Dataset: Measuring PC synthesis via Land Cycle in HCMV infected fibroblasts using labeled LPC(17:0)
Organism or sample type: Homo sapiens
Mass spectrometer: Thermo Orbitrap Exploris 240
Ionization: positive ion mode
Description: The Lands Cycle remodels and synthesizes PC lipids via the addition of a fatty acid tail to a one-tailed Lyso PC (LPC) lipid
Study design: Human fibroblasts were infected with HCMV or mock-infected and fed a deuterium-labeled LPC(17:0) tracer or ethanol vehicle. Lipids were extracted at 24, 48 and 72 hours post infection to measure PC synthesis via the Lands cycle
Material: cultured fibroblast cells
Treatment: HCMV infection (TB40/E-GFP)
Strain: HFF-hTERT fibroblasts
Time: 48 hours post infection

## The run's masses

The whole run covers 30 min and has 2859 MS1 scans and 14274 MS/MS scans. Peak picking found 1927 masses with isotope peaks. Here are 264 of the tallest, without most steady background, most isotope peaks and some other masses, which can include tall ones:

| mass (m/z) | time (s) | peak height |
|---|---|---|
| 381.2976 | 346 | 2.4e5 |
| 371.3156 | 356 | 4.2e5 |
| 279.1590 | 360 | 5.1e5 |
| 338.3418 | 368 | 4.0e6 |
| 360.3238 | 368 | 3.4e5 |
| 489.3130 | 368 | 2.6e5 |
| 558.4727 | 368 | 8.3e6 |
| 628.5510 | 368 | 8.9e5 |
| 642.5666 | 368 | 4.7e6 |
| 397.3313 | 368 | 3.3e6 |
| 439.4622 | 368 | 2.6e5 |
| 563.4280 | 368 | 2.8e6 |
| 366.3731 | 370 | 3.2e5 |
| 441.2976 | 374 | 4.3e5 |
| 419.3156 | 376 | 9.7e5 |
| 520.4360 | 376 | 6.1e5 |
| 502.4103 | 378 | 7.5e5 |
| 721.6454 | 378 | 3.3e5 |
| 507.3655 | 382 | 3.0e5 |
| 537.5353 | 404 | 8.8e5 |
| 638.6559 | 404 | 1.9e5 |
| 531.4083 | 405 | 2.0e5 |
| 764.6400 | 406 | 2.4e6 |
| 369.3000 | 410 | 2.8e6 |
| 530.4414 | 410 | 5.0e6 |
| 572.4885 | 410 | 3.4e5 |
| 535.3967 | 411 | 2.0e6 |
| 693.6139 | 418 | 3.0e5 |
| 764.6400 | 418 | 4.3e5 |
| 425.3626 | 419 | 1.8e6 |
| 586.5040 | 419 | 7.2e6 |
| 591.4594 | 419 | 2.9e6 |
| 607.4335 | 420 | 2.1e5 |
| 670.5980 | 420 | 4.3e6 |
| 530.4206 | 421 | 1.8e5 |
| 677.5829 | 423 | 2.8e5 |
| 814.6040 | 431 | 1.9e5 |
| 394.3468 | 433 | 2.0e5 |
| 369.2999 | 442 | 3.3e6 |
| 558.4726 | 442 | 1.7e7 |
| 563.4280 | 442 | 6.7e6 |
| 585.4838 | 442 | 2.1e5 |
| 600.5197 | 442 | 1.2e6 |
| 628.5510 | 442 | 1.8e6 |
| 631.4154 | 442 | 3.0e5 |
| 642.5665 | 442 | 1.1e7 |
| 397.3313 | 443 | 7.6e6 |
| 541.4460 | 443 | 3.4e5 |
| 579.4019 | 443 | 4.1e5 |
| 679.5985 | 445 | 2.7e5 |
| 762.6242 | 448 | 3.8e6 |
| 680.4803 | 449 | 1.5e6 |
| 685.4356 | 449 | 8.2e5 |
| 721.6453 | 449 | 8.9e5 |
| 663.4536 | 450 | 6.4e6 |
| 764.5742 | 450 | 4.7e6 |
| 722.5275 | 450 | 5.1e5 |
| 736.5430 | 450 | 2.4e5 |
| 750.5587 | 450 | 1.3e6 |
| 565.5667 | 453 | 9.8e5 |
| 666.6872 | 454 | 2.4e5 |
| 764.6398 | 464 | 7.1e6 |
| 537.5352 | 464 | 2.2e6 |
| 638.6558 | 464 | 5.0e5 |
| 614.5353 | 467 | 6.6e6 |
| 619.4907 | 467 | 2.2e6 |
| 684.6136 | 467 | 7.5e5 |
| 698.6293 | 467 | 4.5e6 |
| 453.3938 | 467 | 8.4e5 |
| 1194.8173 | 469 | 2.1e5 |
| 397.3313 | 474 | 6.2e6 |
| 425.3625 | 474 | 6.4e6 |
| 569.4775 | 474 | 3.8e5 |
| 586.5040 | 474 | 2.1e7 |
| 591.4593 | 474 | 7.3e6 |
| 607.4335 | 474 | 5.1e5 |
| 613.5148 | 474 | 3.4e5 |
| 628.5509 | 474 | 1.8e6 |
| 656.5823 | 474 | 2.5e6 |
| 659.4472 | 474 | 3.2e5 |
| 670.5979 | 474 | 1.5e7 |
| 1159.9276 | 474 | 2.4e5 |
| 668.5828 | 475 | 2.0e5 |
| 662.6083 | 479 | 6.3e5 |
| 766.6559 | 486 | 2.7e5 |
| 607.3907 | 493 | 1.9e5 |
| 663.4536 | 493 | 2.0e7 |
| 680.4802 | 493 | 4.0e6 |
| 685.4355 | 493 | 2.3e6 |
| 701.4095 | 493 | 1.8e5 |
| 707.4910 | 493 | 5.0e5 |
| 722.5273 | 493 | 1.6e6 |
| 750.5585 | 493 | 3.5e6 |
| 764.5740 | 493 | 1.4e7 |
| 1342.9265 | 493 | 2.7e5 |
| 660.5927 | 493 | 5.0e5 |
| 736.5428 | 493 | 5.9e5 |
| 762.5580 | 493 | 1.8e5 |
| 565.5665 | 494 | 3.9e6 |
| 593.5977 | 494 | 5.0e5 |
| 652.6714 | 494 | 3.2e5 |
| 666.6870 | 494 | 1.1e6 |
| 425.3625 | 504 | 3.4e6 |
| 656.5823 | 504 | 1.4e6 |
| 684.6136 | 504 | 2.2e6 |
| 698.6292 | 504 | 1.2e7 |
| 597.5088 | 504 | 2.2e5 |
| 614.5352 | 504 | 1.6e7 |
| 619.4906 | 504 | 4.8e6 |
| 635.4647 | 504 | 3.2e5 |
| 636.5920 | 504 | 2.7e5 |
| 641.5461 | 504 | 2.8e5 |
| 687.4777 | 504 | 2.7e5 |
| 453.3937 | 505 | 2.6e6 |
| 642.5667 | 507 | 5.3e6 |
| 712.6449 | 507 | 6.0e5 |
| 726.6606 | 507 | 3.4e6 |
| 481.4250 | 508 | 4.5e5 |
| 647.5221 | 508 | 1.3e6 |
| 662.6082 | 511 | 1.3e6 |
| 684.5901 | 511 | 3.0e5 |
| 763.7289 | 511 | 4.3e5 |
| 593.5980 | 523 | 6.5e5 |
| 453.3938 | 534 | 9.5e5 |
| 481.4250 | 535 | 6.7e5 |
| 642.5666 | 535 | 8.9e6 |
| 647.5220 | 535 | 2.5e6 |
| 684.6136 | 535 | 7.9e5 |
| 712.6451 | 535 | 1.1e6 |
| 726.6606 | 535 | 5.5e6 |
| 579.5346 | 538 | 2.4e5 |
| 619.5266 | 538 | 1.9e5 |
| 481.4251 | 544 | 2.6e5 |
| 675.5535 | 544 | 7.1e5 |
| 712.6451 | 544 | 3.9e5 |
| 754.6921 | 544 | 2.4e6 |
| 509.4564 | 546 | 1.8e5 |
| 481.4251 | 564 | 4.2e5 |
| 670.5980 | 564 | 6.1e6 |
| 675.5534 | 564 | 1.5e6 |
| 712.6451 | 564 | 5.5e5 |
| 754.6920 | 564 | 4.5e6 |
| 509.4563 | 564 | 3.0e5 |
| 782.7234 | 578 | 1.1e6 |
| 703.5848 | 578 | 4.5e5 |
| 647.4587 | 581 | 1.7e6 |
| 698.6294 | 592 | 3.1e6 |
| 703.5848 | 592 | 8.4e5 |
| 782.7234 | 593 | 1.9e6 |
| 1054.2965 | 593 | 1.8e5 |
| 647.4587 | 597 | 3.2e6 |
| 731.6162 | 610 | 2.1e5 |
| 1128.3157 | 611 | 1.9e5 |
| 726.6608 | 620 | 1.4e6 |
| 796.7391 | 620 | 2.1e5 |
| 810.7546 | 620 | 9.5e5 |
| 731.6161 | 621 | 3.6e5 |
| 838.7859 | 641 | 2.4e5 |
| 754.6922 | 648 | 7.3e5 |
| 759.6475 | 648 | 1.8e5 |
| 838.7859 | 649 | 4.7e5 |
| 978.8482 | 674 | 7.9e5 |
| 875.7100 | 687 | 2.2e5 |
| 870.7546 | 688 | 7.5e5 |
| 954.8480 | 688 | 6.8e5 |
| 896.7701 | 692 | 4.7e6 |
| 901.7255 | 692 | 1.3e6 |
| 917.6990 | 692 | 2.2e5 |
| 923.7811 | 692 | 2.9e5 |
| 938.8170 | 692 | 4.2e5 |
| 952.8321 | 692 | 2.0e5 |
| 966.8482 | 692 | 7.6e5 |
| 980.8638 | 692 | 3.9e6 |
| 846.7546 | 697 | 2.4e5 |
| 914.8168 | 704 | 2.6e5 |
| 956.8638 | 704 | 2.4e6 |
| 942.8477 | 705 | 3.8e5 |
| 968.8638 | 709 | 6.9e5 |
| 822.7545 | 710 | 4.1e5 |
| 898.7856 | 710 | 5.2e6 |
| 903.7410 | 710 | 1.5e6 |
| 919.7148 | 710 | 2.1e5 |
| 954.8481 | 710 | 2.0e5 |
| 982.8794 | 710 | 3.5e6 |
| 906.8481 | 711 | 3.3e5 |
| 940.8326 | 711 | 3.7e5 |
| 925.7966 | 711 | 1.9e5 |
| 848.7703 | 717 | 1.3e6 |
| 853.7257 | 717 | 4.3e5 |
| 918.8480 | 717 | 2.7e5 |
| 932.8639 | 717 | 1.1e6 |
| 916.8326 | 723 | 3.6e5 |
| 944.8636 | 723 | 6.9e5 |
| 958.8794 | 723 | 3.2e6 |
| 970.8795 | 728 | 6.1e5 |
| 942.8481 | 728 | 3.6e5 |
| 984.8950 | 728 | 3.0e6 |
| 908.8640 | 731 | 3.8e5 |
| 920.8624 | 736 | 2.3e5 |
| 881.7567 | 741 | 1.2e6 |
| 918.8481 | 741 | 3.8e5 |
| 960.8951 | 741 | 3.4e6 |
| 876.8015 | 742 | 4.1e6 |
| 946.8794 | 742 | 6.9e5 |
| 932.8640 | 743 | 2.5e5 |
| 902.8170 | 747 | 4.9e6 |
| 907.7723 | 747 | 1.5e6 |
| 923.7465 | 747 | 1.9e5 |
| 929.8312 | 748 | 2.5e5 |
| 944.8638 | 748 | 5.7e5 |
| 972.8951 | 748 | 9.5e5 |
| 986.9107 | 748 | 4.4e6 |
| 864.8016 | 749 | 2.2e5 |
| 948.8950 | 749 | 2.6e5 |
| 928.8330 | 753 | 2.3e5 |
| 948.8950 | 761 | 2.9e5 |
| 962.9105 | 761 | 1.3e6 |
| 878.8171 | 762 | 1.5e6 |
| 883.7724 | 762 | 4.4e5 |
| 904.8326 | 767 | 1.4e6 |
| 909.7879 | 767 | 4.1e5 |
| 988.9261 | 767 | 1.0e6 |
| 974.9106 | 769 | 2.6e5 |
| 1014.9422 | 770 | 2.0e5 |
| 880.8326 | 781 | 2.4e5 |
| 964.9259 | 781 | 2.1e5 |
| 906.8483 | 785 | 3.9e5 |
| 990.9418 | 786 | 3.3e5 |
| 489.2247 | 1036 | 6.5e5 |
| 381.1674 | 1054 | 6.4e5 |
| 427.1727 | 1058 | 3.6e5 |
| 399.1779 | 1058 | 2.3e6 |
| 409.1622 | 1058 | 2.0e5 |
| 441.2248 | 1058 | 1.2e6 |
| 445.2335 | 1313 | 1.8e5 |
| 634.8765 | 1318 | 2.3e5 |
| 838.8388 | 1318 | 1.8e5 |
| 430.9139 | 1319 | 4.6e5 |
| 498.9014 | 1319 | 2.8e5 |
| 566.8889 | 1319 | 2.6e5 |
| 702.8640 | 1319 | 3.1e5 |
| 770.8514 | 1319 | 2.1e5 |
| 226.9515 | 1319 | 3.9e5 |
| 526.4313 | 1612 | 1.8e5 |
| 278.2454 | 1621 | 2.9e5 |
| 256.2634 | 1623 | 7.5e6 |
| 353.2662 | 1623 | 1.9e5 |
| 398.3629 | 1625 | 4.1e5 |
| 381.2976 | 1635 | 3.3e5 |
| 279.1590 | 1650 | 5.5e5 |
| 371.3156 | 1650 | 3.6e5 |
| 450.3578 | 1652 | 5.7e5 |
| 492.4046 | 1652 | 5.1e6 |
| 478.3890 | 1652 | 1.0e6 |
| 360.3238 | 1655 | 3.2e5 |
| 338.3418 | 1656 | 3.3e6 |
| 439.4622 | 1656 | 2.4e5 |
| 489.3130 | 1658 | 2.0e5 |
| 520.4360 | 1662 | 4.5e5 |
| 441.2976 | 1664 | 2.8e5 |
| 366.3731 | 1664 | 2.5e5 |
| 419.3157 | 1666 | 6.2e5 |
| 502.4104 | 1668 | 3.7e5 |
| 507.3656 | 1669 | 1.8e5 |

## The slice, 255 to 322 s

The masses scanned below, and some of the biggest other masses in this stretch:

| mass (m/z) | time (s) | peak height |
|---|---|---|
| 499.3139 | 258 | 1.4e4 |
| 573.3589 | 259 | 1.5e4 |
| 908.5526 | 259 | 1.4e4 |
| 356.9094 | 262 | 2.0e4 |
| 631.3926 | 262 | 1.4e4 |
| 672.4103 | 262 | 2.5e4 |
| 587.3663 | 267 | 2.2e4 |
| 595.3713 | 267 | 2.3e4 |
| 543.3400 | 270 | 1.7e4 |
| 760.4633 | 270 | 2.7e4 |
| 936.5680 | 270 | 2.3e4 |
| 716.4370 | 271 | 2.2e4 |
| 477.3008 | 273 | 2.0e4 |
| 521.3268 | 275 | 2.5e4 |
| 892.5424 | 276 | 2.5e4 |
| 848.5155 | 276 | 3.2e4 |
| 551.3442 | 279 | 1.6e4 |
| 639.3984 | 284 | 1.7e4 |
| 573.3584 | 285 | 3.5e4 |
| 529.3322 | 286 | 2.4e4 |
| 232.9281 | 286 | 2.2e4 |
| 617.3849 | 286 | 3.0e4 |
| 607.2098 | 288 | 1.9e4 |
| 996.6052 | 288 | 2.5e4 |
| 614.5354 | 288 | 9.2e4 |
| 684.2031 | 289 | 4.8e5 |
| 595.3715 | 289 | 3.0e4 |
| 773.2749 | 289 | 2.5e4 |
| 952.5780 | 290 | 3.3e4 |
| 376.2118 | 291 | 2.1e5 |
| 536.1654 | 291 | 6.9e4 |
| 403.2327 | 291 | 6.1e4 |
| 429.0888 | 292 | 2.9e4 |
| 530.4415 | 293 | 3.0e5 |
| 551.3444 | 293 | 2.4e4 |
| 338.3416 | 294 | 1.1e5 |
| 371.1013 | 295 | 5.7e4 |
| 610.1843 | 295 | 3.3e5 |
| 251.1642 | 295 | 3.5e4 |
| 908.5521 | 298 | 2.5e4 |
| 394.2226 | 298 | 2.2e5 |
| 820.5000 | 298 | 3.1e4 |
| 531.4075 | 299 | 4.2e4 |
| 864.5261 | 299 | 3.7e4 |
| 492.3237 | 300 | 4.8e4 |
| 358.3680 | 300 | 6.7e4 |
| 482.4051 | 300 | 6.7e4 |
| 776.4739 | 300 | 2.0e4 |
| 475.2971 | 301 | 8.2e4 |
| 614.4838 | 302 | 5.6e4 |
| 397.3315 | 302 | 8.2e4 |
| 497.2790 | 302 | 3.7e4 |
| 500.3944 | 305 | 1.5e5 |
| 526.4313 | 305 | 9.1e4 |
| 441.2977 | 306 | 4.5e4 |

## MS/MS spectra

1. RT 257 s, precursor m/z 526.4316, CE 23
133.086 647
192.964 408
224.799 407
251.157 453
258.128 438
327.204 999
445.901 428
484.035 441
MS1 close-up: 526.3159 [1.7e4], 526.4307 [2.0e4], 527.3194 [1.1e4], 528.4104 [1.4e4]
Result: Ion formula C27H60NO8+; adduct and structure open. A better scan would help confirm this. Much of the strong signal is not assigned to this ion.

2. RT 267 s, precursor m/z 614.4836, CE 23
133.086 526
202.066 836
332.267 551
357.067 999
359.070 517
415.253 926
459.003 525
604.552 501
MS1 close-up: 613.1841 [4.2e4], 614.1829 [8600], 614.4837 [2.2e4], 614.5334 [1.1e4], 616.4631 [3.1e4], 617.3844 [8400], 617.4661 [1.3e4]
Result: Ion formula probably C31H68NO10+. Much of the strong signal is not assigned to this ion.

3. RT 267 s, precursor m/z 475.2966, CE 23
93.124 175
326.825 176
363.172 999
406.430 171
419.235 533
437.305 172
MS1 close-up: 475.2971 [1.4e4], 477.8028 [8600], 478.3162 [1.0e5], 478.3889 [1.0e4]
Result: Ion formula probably C28H44O4P+. A better scan would help confirm this. Confidence 0.83.
Assigned peaks: m/z 363.172 C20H28O4P+; m/z 419.235 C24H36O4P+ (C4H8 lost)
Ranked candidates for C28H43O4P [M+H]+: bis(2,4-ditert-butylphenyl) hydrogen phosphate, CC(C)(C)c1ccc(OP(=O)(O)Oc2ccc(C(C)(C)C)cc2C(C)(C)C)c(C(C)(C)C)c1: 0.21; CC(C)(C)CC(C)(C)c1ccc(OP(=O)(O)Oc2ccc(C(C)(C)CC(C)(C)C)cc2)cc1: 0.21; bis(4-octylphenyl) hydrogen phosphate, CCCCCCCCc1ccc(OP(=O)(O)Oc2ccc(CCCCCCCC)cc2)cc1: 0.04; other: 0.54

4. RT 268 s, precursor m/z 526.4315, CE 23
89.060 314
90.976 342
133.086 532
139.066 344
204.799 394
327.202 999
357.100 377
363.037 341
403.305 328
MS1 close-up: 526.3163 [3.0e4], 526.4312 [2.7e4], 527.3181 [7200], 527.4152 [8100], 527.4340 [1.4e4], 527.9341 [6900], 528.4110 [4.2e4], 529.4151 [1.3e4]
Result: Ion formula C27H60NO8+; adduct and structure open. A better scan would help confirm this. Much of the strong signal is not assigned to this ion. The spectrum may be mixed.

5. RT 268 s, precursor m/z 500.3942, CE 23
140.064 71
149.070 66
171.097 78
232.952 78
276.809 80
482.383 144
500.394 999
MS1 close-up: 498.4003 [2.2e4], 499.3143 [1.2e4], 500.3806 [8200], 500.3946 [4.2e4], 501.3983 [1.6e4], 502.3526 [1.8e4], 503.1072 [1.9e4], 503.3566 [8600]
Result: Ion formula C28H54NO6+; adduct and structure open. A better scan would help confirm this.

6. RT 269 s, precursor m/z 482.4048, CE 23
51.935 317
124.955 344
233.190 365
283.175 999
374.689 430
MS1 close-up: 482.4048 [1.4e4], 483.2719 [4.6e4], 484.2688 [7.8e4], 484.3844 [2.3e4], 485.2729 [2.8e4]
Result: C25H56NO7+; most likely C25H52O7 as [M+NH4]+. No structure assigned. A better scan would help confirm this. Confidence 0.88.
Assigned peaks: m/z 233.190 C16H25O+; m/z 283.175 C12H27O7+
Ranked candidates for C25H52O7 [M+NH4]+: CCCCCCCCCCCCCOCCOCCOCCOCCOCCOCCO: 0.20; CCCCCCCCCCCC(C)OCCOCCOCCOCCOCCOCCO (in silico): 0.08; other: 0.72

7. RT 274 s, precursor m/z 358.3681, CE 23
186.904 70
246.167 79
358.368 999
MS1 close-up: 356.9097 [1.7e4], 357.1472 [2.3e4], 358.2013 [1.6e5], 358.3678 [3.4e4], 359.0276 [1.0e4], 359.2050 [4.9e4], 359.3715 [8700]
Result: Ion formula probably C22H48NO2+. A better scan would help confirm this. The spectrum may be mixed.

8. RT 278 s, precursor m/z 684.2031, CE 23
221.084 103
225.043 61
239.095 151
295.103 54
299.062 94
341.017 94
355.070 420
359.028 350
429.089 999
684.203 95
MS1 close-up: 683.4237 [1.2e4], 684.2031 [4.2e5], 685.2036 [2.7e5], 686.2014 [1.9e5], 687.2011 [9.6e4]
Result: Reads as siloxane background ion. Confidence 0.95.

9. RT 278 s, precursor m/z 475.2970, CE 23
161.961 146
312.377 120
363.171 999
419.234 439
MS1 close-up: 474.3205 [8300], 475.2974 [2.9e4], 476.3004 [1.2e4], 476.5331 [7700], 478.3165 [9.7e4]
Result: Ion formula probably C28H44O4P+. Confidence 0.85.
Assigned peaks: m/z 363.171 C20H28O4P+; m/z 419.234 C24H36O4P+ (C4H8 lost)

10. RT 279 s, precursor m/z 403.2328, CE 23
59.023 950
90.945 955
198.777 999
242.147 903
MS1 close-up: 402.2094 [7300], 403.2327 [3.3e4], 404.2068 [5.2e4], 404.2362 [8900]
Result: Ion formula probably C20H35O8+. May be an in-source fragment. Much of the strong signal is not assigned to this ion.

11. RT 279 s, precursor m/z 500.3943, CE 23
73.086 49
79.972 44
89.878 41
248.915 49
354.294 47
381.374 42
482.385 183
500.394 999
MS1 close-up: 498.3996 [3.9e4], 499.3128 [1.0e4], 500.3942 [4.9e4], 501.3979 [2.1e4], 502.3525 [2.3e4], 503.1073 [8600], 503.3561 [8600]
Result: Ion formula C28H54NO6+; adduct and structure open. A better scan would help confirm this.

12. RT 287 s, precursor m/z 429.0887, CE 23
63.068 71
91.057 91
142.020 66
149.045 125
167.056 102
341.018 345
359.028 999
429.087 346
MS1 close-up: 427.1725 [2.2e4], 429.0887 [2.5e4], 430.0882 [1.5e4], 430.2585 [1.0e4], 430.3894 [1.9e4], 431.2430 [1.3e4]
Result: Reads as siloxane background ion. Confidence 0.95.

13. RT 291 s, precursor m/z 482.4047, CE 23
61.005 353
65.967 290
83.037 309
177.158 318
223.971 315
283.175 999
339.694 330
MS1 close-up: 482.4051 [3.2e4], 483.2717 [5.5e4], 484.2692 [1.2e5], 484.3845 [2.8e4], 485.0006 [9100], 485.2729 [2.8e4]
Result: Ion formula probably C25H56NO7+. A better scan would help confirm this. Much of the strong signal is not assigned to this ion.

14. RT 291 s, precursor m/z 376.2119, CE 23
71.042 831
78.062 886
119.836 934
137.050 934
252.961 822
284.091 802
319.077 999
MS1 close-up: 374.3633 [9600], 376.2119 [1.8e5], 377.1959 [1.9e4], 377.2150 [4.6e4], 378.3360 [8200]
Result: Ion formula probably C21H30NO5+. A better scan would help confirm this. Much of the strong signal is not assigned to this ion.

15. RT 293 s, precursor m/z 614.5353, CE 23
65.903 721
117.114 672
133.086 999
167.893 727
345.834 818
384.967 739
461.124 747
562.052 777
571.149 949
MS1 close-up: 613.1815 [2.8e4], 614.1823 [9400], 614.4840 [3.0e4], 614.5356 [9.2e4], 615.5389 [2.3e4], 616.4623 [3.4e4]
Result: Ion formula probably C36H72NO6+. A better scan would help confirm this. Much of the strong signal is not assigned to this ion.

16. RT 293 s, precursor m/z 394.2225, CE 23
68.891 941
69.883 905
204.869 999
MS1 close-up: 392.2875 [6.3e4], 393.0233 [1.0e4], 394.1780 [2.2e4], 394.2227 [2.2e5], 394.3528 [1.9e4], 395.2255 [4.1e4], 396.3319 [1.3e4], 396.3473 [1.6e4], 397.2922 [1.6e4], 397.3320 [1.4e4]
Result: Ion formula probably C21H32NO6+. A better scan would help confirm this.

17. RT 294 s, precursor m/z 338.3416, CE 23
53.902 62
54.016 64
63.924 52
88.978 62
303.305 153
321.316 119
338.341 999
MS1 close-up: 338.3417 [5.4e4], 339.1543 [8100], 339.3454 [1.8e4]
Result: Ion formula probably C22H44NO+.

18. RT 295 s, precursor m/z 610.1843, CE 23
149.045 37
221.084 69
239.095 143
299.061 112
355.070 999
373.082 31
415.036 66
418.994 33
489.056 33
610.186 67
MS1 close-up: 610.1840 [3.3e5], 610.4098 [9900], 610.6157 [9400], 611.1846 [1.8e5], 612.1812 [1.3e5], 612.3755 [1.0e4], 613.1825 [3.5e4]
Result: Reads as siloxane background ion. Confidence 0.95.

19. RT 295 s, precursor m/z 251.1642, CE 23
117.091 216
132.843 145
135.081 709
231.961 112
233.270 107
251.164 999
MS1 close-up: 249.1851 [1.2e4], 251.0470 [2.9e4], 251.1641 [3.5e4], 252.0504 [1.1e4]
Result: Ion formula C15H23O3+; adduct and structure open. Confidence 0.96.
Assigned peaks: m/z 117.091 C6H13O2+; m/z 135.081 C9H11O+; m/z 251.164 C15H23O3+ precursor

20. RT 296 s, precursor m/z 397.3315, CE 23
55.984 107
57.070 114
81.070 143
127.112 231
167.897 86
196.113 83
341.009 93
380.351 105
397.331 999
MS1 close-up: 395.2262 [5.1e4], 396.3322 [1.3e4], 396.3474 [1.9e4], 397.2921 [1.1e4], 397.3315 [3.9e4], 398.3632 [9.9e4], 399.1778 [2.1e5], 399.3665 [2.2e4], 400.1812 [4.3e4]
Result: Ion formula probably C24H45O4+.
Assigned peaks: m/z 57.070 C4H9+; m/z 81.070 C6H9+; m/z 127.112 C8H15O+; m/z 397.331 C24H45O4+ precursor

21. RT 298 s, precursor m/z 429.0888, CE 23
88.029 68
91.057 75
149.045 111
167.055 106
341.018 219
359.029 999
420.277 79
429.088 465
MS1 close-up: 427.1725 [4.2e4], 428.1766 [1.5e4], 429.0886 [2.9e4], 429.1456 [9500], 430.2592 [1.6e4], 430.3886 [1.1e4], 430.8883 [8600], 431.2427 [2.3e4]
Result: Reads as siloxane background ion. Confidence 0.95.

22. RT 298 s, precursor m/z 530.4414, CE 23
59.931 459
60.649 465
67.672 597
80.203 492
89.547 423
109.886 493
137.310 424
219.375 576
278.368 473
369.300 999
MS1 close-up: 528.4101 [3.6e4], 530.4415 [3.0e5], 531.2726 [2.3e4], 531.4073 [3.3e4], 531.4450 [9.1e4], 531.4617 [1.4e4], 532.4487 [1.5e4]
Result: Ion formula probably C30H60NO6+. Much of the strong signal is not assigned to this ion.

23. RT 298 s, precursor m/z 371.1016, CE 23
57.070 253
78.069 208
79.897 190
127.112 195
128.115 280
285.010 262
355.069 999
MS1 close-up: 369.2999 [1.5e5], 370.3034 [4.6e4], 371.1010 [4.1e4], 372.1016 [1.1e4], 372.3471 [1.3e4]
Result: Reads as siloxane background ion. A better scan would help confirm this. Confidence 0.93.

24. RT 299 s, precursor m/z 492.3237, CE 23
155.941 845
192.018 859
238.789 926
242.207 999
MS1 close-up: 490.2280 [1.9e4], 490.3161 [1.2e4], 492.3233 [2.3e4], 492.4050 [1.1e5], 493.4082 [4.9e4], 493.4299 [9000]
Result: Ion formula probably C28H47NO4P+. This ion alone may not settle the call. Much of the strong signal is not assigned to this ion. The spectrum may be mixed.

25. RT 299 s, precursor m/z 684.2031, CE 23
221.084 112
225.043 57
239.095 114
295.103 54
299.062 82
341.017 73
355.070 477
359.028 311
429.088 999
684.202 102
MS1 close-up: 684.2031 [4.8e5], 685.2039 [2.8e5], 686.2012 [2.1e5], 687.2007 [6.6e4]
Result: Reads as siloxane background ion. Confidence 0.95.

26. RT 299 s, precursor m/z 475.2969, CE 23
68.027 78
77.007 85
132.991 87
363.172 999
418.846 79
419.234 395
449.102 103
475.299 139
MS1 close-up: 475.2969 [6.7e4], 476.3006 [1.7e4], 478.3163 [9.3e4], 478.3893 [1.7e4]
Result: [M+H]+ of C28H43O4P; best candidate, uncertain: bis(2,4-ditert-butylphenyl) hydrogen phosphate, CC(C)(C)c1ccc(OP(=O)(O)Oc2ccc(C(C)(C)C)cc2C(C)(C)C)c(C(C)(C)C)c1. Confidence 0.54. Likely class: Organic phosphoric acids and derivatives. A better scan would help confirm this.
Assigned peaks: m/z 363.172 C20H28O4P+; m/z 419.234 C24H36O4P+ (C4H8 lost); m/z 475.299 C28H44O4P+ precursor
Ranked candidates for C28H43O4P [M+H]+: bis(2,4-ditert-butylphenyl) hydrogen phosphate, CC(C)(C)c1ccc(OP(=O)(O)Oc2ccc(C(C)(C)C)cc2C(C)(C)C)c(C(C)(C)C)c1: 0.54; other: 0.46

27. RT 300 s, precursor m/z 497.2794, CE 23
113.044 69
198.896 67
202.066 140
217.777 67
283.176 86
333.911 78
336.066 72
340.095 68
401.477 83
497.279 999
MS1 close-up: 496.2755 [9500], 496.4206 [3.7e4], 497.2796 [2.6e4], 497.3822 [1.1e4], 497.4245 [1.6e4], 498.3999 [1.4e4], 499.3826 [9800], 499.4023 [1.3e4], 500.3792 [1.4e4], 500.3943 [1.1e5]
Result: Ion formula probably C28H43NaO4P+. This ion alone may not settle the call. The spectrum may be mixed.

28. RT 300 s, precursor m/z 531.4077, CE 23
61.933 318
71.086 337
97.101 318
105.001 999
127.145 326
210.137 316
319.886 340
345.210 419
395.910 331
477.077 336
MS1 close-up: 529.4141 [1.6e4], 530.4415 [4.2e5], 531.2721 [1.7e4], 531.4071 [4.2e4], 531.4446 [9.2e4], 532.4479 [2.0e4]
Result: Ion formula probably C30H59O5S+. This spectrum alone may not be enough to confirm it. The spectrum may be mixed.

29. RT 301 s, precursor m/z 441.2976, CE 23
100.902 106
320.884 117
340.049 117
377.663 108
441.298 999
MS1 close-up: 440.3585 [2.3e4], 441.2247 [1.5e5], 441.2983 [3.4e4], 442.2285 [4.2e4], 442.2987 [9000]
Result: Ion formula probably C26H42NaO4+. This ion alone may not settle the call. The spectrum may be mixed.

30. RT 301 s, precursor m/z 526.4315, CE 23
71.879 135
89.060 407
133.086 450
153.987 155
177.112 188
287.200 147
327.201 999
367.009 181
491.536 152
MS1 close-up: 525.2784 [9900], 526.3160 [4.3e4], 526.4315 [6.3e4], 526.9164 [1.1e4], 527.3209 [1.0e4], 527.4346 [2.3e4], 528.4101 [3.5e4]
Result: C27H60NO8+; most likely C27H56O8 as [M+NH4]+. No structure assigned. Confidence 0.93.
Assigned peaks: m/z 287.200 C19H27O2+; m/z 327.201 C14H31O8+
Ranked candidates for C27H56O8 [M+NH4]+: CCCCCCCCCCCC(C)OCCOCCOCCOCCOCCOCCOCCO (in silico): 0.07; CCCCCCCCCCCCCOCCOCCOCCOCCOCCOCCOCCO: 0.07; other: 0.86

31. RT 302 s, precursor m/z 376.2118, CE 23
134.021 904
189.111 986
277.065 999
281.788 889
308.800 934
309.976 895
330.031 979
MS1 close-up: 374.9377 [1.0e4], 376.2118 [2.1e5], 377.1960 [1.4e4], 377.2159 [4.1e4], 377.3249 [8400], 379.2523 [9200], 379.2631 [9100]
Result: Ion formula probably C21H30NO5+. A better scan would help confirm this. Much of the strong signal is not assigned to this ion.

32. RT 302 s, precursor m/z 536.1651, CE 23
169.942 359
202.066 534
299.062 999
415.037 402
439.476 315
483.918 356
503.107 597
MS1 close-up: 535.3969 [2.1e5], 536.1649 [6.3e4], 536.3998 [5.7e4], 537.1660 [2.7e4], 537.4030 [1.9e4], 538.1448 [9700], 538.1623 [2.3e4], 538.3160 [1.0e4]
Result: Reads as siloxane background ion. Confidence 0.95.

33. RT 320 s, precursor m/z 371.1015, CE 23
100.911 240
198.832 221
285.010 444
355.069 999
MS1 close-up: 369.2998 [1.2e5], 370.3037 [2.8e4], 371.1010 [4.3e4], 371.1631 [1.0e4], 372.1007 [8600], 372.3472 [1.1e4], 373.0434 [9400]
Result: Reads as siloxane background ion. A better scan would help confirm this. Confidence 0.93.

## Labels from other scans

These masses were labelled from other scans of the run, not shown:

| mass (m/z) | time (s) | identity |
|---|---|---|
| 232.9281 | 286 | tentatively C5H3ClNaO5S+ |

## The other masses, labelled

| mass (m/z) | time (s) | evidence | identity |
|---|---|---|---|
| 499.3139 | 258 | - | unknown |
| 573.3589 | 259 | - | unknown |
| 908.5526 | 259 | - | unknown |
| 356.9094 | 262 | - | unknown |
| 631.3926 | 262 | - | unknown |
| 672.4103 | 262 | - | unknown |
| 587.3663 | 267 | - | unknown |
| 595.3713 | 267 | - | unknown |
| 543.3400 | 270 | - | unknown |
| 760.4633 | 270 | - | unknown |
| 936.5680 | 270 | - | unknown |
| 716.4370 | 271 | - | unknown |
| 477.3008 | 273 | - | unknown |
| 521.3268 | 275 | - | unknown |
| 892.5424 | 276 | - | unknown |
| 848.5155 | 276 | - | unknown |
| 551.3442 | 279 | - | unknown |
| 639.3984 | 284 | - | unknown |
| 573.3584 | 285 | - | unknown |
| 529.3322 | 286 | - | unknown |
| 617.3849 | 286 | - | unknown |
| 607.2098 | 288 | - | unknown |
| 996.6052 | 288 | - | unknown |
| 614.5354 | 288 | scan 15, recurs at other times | tentatively C36H72NO6+ (the spectrum may be mixed) (perhaps background, or a peak's tail) |
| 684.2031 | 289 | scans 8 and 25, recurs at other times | probably a siloxane background ion (perhaps background, or a peak's tail) |
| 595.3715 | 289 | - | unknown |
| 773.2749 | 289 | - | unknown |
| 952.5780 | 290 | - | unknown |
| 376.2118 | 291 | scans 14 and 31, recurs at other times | tentatively C21H30NO5+ (the spectrum may be mixed) (perhaps background, or a peak's tail) |
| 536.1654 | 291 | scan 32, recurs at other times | probably a siloxane background ion (perhaps background, or a peak's tail) |
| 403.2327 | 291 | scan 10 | tentatively C20H35O8+ (the spectrum may be mixed) |
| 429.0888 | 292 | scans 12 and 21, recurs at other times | probably a siloxane background ion (perhaps background, or a peak's tail) |
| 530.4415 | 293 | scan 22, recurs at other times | tentatively C30H60NO6+ (the spectrum may be mixed) (perhaps background, or a peak's tail) |
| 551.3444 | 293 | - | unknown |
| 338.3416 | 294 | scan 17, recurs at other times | tentatively C22H44NO+ (perhaps background, or a peak's tail) |
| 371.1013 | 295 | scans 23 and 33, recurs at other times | probably a siloxane background ion (perhaps background, or a peak's tail) |
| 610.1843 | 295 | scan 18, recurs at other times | probably a siloxane background ion (perhaps background, or a peak's tail) |
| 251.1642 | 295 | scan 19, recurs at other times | C15H23O3+ (perhaps background, or a peak's tail) |
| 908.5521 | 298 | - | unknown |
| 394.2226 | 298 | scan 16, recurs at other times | tentatively C21H32NO6+ (perhaps background, or a peak's tail) |
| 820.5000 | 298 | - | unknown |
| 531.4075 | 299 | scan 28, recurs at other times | tentatively C30H59O5S+ (the spectrum may be mixed) (perhaps background, or a peak's tail) |
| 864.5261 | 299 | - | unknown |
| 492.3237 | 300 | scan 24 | tentatively C28H47NO4P+ (the spectrum may be mixed) |
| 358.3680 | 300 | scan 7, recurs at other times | tentatively C22H48NO2+ (the spectrum may be mixed) (perhaps background, or a peak's tail) |
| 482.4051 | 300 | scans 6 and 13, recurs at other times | probably C25H52O7 [M+NH4]+ (perhaps background, or a peak's tail) |
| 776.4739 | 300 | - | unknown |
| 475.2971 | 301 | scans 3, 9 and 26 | tentatively bis(2,4-ditert-butylphenyl) hydrogen phosphate, C28H43O4P [M+H]+, usually a lab contaminant |
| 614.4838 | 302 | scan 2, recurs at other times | tentatively C31H68NO10+ (the spectrum may be mixed) (perhaps background, or a peak's tail) |
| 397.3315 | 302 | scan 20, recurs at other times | tentatively C24H45O4+ (perhaps background, or a peak's tail) |
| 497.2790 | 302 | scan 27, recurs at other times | tentatively C28H43NaO4P+ (the spectrum may be mixed) (perhaps background, or a peak's tail) |
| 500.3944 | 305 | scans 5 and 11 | probably C28H54NO6+ |
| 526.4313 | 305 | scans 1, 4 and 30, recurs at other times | probably C27H56O8 [M+NH4]+ (perhaps background, or a peak's tail) |
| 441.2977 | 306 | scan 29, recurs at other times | tentatively C26H42NaO4+ (the spectrum may be mixed) (perhaps background, or a peak's tail) |